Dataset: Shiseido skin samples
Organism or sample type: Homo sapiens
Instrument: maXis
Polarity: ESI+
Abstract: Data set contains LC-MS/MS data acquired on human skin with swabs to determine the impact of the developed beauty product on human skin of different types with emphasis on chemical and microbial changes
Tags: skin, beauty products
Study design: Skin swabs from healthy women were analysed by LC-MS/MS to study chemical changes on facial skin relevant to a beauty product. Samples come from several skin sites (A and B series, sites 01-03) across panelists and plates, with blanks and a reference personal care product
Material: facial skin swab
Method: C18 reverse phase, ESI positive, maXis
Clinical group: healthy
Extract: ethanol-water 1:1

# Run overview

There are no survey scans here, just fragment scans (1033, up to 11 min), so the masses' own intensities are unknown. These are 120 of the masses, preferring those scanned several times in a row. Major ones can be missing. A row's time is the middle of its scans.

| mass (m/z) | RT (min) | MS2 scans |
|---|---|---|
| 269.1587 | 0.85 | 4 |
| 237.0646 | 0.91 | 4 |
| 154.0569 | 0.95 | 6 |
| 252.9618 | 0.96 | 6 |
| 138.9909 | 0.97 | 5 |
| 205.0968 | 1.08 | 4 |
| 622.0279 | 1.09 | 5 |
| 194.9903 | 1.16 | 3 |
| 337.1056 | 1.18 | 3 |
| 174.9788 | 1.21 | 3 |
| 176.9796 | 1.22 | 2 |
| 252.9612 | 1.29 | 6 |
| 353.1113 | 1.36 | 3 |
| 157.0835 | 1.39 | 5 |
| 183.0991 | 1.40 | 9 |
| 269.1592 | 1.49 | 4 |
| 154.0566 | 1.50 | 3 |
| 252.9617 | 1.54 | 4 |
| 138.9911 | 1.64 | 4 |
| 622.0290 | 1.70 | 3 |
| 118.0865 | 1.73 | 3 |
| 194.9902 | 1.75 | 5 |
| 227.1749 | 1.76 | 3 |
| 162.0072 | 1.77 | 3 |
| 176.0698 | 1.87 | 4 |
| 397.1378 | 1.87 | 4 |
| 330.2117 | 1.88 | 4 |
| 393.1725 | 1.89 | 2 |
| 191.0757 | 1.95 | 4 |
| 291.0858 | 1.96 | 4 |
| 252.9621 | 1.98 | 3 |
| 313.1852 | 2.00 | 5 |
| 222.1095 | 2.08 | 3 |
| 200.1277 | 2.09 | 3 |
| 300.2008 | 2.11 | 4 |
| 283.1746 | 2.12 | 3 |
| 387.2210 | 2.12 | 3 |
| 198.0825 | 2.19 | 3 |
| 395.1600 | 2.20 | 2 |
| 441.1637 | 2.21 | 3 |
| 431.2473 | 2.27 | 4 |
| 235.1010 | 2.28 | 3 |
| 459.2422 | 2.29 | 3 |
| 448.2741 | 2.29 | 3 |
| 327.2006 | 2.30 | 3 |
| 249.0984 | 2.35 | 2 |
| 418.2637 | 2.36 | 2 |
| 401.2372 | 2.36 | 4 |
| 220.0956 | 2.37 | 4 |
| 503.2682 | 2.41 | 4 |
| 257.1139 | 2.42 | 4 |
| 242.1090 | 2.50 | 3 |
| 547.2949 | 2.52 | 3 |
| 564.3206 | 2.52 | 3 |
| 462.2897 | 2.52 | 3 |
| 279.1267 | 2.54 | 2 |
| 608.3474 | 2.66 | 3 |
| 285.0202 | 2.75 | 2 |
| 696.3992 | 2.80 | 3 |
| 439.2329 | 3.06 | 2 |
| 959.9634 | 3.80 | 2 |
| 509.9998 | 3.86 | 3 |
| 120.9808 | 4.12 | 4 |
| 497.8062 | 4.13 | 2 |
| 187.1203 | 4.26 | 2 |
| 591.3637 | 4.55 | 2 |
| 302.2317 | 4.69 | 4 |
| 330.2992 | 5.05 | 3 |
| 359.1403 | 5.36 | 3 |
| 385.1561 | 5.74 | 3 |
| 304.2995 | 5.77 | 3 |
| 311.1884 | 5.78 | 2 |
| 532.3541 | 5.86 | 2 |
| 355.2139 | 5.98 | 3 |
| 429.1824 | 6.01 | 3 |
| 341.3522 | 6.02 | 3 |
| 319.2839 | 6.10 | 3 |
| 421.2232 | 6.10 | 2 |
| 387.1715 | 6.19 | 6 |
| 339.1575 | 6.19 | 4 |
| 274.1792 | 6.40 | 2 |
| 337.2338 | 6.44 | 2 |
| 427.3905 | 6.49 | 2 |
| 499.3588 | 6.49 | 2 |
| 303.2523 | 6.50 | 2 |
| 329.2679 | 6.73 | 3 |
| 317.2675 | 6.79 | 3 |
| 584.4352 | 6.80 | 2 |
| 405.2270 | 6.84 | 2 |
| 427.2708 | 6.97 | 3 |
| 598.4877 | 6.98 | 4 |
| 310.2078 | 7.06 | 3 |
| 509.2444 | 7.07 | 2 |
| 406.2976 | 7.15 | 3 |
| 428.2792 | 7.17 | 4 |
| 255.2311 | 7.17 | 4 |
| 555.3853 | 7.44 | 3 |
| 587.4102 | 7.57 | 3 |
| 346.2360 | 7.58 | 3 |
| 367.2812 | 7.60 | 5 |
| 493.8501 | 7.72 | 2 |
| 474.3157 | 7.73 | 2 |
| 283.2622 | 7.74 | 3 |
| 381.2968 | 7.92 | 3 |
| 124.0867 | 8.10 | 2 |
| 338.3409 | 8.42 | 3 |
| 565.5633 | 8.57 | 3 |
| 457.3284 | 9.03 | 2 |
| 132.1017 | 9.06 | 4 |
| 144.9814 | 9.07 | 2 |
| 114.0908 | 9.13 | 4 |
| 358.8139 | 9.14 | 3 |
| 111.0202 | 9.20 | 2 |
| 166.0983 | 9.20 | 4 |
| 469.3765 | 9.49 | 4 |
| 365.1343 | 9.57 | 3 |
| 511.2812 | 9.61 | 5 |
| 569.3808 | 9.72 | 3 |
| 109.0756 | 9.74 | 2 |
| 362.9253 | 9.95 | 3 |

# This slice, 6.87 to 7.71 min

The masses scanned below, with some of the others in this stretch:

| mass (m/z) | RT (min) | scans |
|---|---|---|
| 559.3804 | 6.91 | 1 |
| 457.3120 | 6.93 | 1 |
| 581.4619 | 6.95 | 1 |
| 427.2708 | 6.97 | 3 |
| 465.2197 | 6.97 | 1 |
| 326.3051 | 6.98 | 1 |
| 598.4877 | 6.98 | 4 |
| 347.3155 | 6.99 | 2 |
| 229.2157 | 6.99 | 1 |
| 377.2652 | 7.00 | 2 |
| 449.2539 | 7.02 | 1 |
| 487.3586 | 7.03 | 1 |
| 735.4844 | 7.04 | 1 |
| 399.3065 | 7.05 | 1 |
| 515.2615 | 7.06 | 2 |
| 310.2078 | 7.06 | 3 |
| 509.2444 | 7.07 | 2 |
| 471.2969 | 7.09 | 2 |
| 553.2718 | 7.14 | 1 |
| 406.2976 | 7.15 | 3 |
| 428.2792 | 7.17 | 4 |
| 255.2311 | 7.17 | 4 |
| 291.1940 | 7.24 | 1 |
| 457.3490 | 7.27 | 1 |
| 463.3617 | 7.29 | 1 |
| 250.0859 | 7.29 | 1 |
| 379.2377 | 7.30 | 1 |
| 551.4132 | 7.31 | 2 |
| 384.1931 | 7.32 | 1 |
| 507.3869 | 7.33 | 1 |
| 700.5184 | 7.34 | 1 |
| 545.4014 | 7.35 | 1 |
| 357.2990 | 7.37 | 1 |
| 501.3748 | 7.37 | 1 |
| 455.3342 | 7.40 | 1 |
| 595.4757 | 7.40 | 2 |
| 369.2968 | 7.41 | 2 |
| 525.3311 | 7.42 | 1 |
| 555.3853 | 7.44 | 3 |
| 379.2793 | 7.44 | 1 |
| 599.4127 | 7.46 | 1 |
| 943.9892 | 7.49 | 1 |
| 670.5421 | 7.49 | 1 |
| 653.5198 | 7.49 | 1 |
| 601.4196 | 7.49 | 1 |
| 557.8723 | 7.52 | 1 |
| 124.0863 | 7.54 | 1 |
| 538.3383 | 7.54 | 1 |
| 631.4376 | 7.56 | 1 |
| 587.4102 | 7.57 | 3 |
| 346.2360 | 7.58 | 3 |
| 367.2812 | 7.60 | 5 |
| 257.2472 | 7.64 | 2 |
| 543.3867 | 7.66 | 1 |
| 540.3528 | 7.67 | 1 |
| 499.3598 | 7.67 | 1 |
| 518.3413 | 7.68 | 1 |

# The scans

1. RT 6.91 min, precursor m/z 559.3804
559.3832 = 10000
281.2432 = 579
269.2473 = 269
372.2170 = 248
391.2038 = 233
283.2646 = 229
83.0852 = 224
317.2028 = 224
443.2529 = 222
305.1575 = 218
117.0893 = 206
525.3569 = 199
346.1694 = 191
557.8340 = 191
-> Ion formula C28H56NaO9+; adduct and structure open. Another ion of the same compound would help confirm this.

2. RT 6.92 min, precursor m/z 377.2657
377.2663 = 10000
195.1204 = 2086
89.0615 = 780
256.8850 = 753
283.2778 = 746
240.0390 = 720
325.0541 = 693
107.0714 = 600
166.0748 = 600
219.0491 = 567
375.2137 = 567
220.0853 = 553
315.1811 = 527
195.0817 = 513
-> Tentative composition C21H38NaO4+. Another ion of the same compound would help confirm this.

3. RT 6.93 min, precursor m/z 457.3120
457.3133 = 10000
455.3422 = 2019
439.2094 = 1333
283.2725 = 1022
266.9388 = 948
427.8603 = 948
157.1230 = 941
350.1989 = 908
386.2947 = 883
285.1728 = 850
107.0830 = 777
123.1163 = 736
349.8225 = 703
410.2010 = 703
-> Ion formula C23H46NaO7+; adduct and structure open. Another ion of the same compound would help confirm this.

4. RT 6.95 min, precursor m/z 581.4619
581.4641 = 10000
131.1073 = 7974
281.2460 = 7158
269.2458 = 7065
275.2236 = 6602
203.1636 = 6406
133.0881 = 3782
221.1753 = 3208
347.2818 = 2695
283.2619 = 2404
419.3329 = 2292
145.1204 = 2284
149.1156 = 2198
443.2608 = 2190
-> Likely formula C31H64O9 ([M+H]+, ion C31H65O9+). This scan alone may not settle the call.
Peaks:
- 131.1073 C7H15O2+
- 149.1156 C7H17O3+
- 203.1636 C11H23O3+
- 221.1753 C11H25O4+
- 269.2458 C17H33O2+
- 275.2236 C15H31O4+
- 281.2460 C18H33O2+
- 283.2619 C18H35O2+
- 347.2818 C19H39O5+
- 419.3329 C23H47O6+
- 581.4641 C31H65O9+ (precursor)
Candidates for C31H64O9 [M+H]+, with the chance of each:
- OCCCCOCCCCOCCCCOCCCCOCCCCOCCCCOCCCCOCCCO (in silico), p=11%
- not listed, p=89%

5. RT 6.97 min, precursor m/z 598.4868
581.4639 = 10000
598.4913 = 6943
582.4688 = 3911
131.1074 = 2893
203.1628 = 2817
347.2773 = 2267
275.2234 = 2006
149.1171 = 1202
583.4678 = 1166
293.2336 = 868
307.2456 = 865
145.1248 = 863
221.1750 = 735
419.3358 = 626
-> Elutes with scan 4, and the two masses fit one molecule, C31H64O9, as [M+H]+ there and [M+NH4]+ here. The ion is then C31H68NO9+.
Peaks:
- 131.1074 C7H15O2+
- 149.1171 C7H17O3+
- 203.1628 C11H23O3+
- 221.1750 C11H25O4+
- 275.2234 C15H31O4+
- 293.2336 C15H33O5+
- 581.4639 C31H65O9+
- 598.4913 C31H68NO9+ (precursor)
Candidates for C31H64O9 [M+NH4]+, with the chance of each:
- OCCCCOCCCCOCCCCOCCCCOCCCCOCCCCOCCCCOCCCO (in silico), p=16%
- not listed, p=84%

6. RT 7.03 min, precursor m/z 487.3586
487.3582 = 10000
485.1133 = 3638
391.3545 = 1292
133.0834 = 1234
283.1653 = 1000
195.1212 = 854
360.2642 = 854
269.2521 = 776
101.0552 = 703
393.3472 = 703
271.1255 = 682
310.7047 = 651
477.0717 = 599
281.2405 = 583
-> Tentative composition C25H52NaO7+. Another ion of the same compound would help confirm this.

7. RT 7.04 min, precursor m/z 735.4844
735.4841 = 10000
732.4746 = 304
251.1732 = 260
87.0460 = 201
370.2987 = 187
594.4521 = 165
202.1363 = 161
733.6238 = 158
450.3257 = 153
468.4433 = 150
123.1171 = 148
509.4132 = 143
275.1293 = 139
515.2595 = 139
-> By mass alone: 87.0460 C4H7O2+.

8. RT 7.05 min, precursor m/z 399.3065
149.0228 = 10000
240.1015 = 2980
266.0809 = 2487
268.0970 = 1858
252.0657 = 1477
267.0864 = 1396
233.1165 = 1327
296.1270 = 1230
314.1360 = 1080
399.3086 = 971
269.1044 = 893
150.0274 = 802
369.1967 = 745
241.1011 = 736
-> Tentative composition C21H44NaO5+. Another ion of the same compound would help confirm this.

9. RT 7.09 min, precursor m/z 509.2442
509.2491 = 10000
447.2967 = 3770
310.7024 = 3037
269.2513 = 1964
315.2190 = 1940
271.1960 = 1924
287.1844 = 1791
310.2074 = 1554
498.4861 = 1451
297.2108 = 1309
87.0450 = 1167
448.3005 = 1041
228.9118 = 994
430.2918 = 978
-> By mass alone: 87.0450 C4H7O2+.

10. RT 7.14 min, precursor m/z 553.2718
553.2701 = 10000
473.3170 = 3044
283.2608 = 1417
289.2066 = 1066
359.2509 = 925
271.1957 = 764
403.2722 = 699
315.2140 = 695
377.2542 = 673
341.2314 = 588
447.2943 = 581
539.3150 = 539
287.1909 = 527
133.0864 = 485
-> Losses from the precursor: SO3 to 473.3170.

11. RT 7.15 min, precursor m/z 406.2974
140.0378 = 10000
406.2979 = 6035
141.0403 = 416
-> Tentatively 2-[methyl(octadecanoyl)amino]ethanesulfonic acid, CCCCCCCCCCCCCCCCCC(=O)N(C)CCS(=O)(=O)O or a related isomer (C21H43NO4S, [M+H]+). Likely class: Fatty Acyls.
Peaks:
- 140.0378 C3H10NO3S+
- 406.2979 C21H44NO4S+ (precursor)

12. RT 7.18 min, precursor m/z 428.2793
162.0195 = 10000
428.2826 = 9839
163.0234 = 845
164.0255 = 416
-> Appears at about the same time as scan 11, and together they fit one molecule, C21H43NO4S, as [M+H]+ there and [M+Na]+ here. That would make the ion C21H43NNaO4S+.
Candidates for C21H43NO4S [M+Na]+, with the chance of each:
- 2-[methyl(octadecanoyl)amino]ethanesulfonic acid, CCCCCCCCCCCCCCCCCC(=O)N(C)CCS(=O)(=O)O, p=51%
- not listed, p=49%

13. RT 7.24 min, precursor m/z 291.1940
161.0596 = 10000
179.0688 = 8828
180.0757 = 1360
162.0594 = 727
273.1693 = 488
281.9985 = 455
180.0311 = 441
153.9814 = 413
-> Likely Octinoxate, CCCCC(CC)COC(=O)C=Cc1ccc(OC)cc1 (C18H26O3, [M+H]+). Likely class: Cinnamic acids and derivatives. This scan alone may not settle the call.
Peaks:
- 161.0596 C10H9O2+ (*C(=O)C=Cc1ccc(OC)cc1)
- 179.0688 C10H11O3+ (*OC(=O)C=Cc1ccc(OC)cc1)
Candidates for C18H26O3 [M+H]+, with the chance of each:
- Octinoxate, CCCCC(CC)COC(=O)C=Cc1ccc(OC)cc1, p=72%
- octyl 3-(4-methoxyphenyl)prop-2-enoate, CCCCCCCCOC(=O)C=Cc1ccc(OC)cc1, p=6%
- octan-2-yl (E)-3-(4-methoxyphenyl)prop-2-enoate, CCCCCCC(C)OC(=O)C=Cc1ccc(OC)cc1, p=3%
- not listed, p=19%

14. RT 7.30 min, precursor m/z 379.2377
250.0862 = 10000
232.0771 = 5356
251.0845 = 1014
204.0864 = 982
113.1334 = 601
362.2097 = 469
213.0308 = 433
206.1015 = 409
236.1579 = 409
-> Tentatively Octocrylene, CCCCC(CC)COC(=O)C(C#N)=C(c1ccccc1)c1ccccc1 (C24H27NO2, [M+NH4]+). Likely class: Benzene and substituted derivatives.
Peaks:
- 113.1334 C8H17+
- 250.0862 C16H12NO2+
- 251.0845 C15H11N2O2+
- 362.2097 C24H28NO2+
Candidates for C24H27NO2 [M+NH4]+, with the chance of each:
- Octocrylene, CCCCC(CC)COC(=O)C(C#N)=C(c1ccccc1)c1ccccc1, p=54%
- not listed, p=46%

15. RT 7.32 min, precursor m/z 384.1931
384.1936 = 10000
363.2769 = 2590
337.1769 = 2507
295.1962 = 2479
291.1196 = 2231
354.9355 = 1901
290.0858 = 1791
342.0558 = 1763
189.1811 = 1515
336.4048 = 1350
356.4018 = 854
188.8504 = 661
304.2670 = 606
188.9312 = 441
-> Appears at about the same time as scan 14, and the two masses fit one molecule, C24H27NO2, as [M+NH4]+ there and [M+Na]+ here. That would make the ion C24H27NNaO2+.

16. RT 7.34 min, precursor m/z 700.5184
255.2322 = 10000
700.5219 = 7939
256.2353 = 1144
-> Tentatively CCCCCCCCCCCCCC(=O)OCCOCCOCCOCCOCCOCCOCCOCCOCCOCCOC or a related isomer (C35H70O12, [M+NH4]+).
Peaks:
- 255.2322 C16H31O2+
- 700.5219 C35H74NO12+ (precursor)

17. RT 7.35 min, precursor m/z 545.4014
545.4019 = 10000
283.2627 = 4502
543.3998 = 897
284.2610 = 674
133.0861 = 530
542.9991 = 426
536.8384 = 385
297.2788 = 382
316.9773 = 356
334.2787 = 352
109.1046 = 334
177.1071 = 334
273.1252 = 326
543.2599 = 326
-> Likely formula C28H58O8 ([M+Na]+, ion C28H58NaO8+). Another ion of the same compound would help confirm this.
Peaks:
- 283.2627 C18H35O2+
- 297.2788 C19H37O2+

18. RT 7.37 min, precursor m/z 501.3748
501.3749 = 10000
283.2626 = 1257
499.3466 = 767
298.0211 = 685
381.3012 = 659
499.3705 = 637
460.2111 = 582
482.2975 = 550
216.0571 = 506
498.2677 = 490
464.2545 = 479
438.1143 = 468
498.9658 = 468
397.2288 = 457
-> Ion formula C26H54NaO7+; adduct and structure open. Another ion of the same compound would help confirm this.

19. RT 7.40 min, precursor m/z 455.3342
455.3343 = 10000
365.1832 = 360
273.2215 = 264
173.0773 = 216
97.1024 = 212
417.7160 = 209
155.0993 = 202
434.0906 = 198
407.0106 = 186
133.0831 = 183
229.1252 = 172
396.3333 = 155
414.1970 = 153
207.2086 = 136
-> Tentative composition C24H48NaO6+. Another ion of the same compound would help confirm this.

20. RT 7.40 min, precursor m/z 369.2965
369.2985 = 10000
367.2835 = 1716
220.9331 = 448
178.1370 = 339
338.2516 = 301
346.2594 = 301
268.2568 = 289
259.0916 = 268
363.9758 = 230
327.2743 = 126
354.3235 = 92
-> Tentative composition C22H41O4+. This scan alone may not settle the call.

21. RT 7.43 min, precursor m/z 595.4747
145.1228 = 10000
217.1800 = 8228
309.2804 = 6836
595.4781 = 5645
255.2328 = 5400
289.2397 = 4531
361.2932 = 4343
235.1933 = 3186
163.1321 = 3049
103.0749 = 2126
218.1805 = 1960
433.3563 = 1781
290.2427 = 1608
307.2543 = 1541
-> Tentatively OCCCCOCCCCOCCCCOCCCCOCCCCOCCCCOCCCCOCCCCO (C32H66O9, [M+H]+).
Peaks:
- 103.0749 C5H11O2+
- 145.1228 C8H17O2+
- 163.1321 C8H19O3+
- 217.1800 C12H25O3+
- 235.1933 C12H27O4+
- 255.2328 C16H31O2+
- 289.2397 C16H33O4+
- 309.2804 C20H37O2+
- 361.2932 C20H41O5+
- 433.3563 C24H49O6+
- 595.4781 C32H67O9+ (precursor)
Candidates for C32H66O9 [M+H]+, with the chance of each:
- OCCCCOCCCCOCCCCOCCCCOCCCCOCCCCOCCCCOCCCCO, p=50%
- not listed, p=50%

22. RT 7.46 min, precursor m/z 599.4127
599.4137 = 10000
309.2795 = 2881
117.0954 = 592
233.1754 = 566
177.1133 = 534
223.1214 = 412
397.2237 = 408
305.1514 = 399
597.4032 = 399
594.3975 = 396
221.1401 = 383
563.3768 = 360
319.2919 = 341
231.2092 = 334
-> No annotation.

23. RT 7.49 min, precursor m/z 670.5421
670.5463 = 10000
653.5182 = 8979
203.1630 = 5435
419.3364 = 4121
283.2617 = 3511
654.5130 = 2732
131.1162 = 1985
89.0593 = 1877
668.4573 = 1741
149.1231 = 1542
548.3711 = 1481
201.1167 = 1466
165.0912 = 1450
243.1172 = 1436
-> Losses from the precursor: NH3 to 653.5182. By mass alone: 89.0593 C4H9O2+. Possible markers: 89.0593 (polyethylene glycol unit). Tentative formulas, best first: C37H72N3O7+ 0.14.

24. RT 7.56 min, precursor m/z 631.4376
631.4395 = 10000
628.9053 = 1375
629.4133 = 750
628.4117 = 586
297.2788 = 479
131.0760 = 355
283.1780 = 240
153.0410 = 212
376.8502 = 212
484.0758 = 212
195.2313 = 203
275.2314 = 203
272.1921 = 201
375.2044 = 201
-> Tentative composition C32H64NaO10+. Another ion of the same compound would help confirm this.

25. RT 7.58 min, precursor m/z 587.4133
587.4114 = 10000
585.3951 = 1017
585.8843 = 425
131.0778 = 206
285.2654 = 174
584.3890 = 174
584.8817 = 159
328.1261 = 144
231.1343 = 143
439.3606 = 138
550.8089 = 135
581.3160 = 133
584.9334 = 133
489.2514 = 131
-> Ion formula C30H60NaO9+; adduct and structure open. Another ion of the same compound would help confirm this.

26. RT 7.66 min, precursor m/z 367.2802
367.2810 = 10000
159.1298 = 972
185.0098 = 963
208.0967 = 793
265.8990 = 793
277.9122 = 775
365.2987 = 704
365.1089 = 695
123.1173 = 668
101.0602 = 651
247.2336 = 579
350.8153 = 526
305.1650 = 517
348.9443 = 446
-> Ion formula C20H40NaO4+; adduct and structure open. Another ion of the same compound would help confirm this.

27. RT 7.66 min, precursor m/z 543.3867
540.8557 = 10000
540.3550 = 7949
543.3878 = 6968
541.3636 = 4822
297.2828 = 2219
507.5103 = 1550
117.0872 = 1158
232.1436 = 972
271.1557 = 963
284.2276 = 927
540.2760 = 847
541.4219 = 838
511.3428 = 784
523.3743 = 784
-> Ion formula C28H56NaO8+; adduct and structure open. Another ion of the same compound would help confirm this. Some main peaks are unassigned, so the spectrum may be mixed.

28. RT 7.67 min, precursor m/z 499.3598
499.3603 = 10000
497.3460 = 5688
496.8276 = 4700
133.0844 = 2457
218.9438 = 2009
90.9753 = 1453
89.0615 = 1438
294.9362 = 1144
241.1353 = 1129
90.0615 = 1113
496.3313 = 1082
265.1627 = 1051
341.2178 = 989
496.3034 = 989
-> Ion formula C26H52NaO7+; adduct and structure open. Another ion of the same compound would help confirm this.

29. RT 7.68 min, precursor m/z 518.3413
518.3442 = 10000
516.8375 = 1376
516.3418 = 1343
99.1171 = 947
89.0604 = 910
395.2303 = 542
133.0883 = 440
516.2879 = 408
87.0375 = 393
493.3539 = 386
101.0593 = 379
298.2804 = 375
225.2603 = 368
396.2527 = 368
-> By mass alone: 99.1171 C7H15+, 89.0604 C4H9O2+. Possible markers: 89.0604 (polyethylene glycol unit).

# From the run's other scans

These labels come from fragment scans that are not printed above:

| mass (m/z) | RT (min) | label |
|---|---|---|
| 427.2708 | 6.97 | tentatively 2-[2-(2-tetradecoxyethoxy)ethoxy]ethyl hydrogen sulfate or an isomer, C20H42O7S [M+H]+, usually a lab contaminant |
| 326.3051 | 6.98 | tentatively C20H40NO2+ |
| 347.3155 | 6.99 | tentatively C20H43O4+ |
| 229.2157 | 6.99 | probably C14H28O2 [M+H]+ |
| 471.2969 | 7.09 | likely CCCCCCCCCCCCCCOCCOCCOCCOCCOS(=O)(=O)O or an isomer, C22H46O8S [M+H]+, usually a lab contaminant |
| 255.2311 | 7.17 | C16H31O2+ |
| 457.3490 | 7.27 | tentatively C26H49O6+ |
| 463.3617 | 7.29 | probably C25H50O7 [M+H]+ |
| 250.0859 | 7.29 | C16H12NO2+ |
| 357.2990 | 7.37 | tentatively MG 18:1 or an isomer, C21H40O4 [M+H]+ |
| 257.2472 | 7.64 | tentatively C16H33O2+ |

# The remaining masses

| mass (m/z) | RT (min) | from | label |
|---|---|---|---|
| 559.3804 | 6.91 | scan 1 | probably C28H56NaO9+ |
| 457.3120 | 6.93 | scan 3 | probably C23H46NaO7+ |
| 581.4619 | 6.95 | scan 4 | probably C31H64O9 [M+H]+ |
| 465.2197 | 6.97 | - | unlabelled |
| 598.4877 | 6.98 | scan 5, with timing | probably [M+NH4]+ of the molecule that gives 581.4619 (C31H64O9) |
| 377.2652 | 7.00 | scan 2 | tentatively C21H38NaO4+ |
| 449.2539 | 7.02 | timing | probably [M+Na]+ of the molecule that gives 427.2708 (C20H42O7S), usually a lab contaminant |
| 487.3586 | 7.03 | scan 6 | tentatively C25H52NaO7+ |
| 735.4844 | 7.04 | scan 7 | unlabelled |
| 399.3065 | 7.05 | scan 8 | tentatively C21H44NaO5+ |
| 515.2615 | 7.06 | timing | probably [M+2Na-H]+ of the molecule that gives 471.2969 (likely CCCCCCCCCCCCCCOCCOCCOCCOCCOS(=O)(=O)O or an isomer), usually a lab contaminant |
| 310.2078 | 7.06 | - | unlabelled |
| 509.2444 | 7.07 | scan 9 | unlabelled |
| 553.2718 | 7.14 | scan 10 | unlabelled |
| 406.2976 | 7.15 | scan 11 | tentatively 2-[methyl(octadecanoyl)amino]ethanesulfonic acid or an isomer, C21H43NO4S [M+H]+ |
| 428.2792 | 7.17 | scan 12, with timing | probably [M+Na]+ of the molecule that gives 406.2976 (C21H43NO4S) |
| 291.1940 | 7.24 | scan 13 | likely Octinoxate, C18H26O3 [M+H]+, usually a lab contaminant |
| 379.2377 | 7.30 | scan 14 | tentatively Octocrylene, C24H27NO2 [M+NH4]+, usually a lab contaminant |
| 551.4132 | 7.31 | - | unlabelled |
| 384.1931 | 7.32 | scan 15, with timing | probably [M+Na]+ of the molecule that gives 379.2377 (tentatively Octocrylene), usually a lab contaminant |
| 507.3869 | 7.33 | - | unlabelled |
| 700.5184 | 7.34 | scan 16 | tentatively CCCCCCCCCCCCCC(=O)OCCOCCOCCOCCOCCOCCOCCOCCOCCOCCOC or an isomer, C35H70O12 [M+NH4]+, usually a lab contaminant |
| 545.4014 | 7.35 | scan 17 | probably C28H58O8 [M+Na]+ |
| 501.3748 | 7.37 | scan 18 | probably C26H54NaO7+ |
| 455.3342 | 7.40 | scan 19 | tentatively C24H48NaO6+, in a PEG-type series, so probably a contaminant |
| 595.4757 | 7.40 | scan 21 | tentatively OCCCCOCCCCOCCCCOCCCCOCCCCOCCCCOCCCCOCCCCO, C32H66O9 [M+H]+ |
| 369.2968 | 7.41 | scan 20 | tentatively C22H41O4+ |
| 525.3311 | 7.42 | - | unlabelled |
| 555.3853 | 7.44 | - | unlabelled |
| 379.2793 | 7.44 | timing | probably [M+Na]+ of the molecule that gives 357.2990 (tentatively MG 18:1 or an isomer) |
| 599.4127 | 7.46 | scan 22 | unlabelled |
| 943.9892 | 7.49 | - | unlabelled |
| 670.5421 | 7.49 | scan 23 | unlabelled |
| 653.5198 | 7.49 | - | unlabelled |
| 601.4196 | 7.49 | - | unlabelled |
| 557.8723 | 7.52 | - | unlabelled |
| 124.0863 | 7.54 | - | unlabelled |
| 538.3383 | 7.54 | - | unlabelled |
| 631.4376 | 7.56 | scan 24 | tentatively C32H64NaO10+, in a PEG-type series, so probably a contaminant |
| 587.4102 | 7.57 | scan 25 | probably C30H60NaO9+, in a PEG-type series, so probably a contaminant |
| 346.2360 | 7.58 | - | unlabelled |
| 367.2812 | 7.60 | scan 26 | probably C20H40NaO4+ |
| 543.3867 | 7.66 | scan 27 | probably C28H56NaO8+ (the spectrum may be mixed), in a PEG-type series, so probably a contaminant |
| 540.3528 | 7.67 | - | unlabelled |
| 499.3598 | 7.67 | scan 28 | probably C26H52NaO7+, in a PEG-type series, so probably a contaminant |
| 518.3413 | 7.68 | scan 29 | unlabelled |

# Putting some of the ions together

- At 6.95 min, 2 masses probably come from one molecule, C31H64O9: 581.4619 [M+H]+ and 598.4877 [M+NH4]+.
- At 6.97 min, 2 masses probably come from one molecule, tentatively 2-[2-(2-tetradecoxyethoxy)ethoxy]ethyl hydrogen sulfate or an isomer (C20H42O7S), usually a lab contaminant: 427.2708 [M+H]+ and 449.2539 [M+Na]+.
- At 7.09 min, 2 masses probably come from one molecule, likely CCCCCCCCCCCCCCOCCOCCOCCOCCOS(=O)(=O)O or an isomer (C22H46O8S), usually a lab contaminant: 471.2969 [M+H]+ and 515.2615 [M+2Na-H]+.
- At 7.15 min, 2 masses probably come from one molecule, tentatively 2-[methyl(octadecanoyl)amino]ethanesulfonic acid or an isomer (C21H43NO4S): 406.2976 [M+H]+ and 428.2792 [M+Na]+.
- At 7.30 min, 2 masses probably come from one molecule, tentatively Octocrylene (C24H27NO2), usually a lab contaminant: 379.2377 [M+NH4]+ and 384.1931 [M+Na]+.
- At 7.37 min, 2 masses probably come from one molecule, tentatively MG 18:1 or an isomer (C21H40O4): 357.2990 [M+H]+ and 379.2793 [M+Na]+.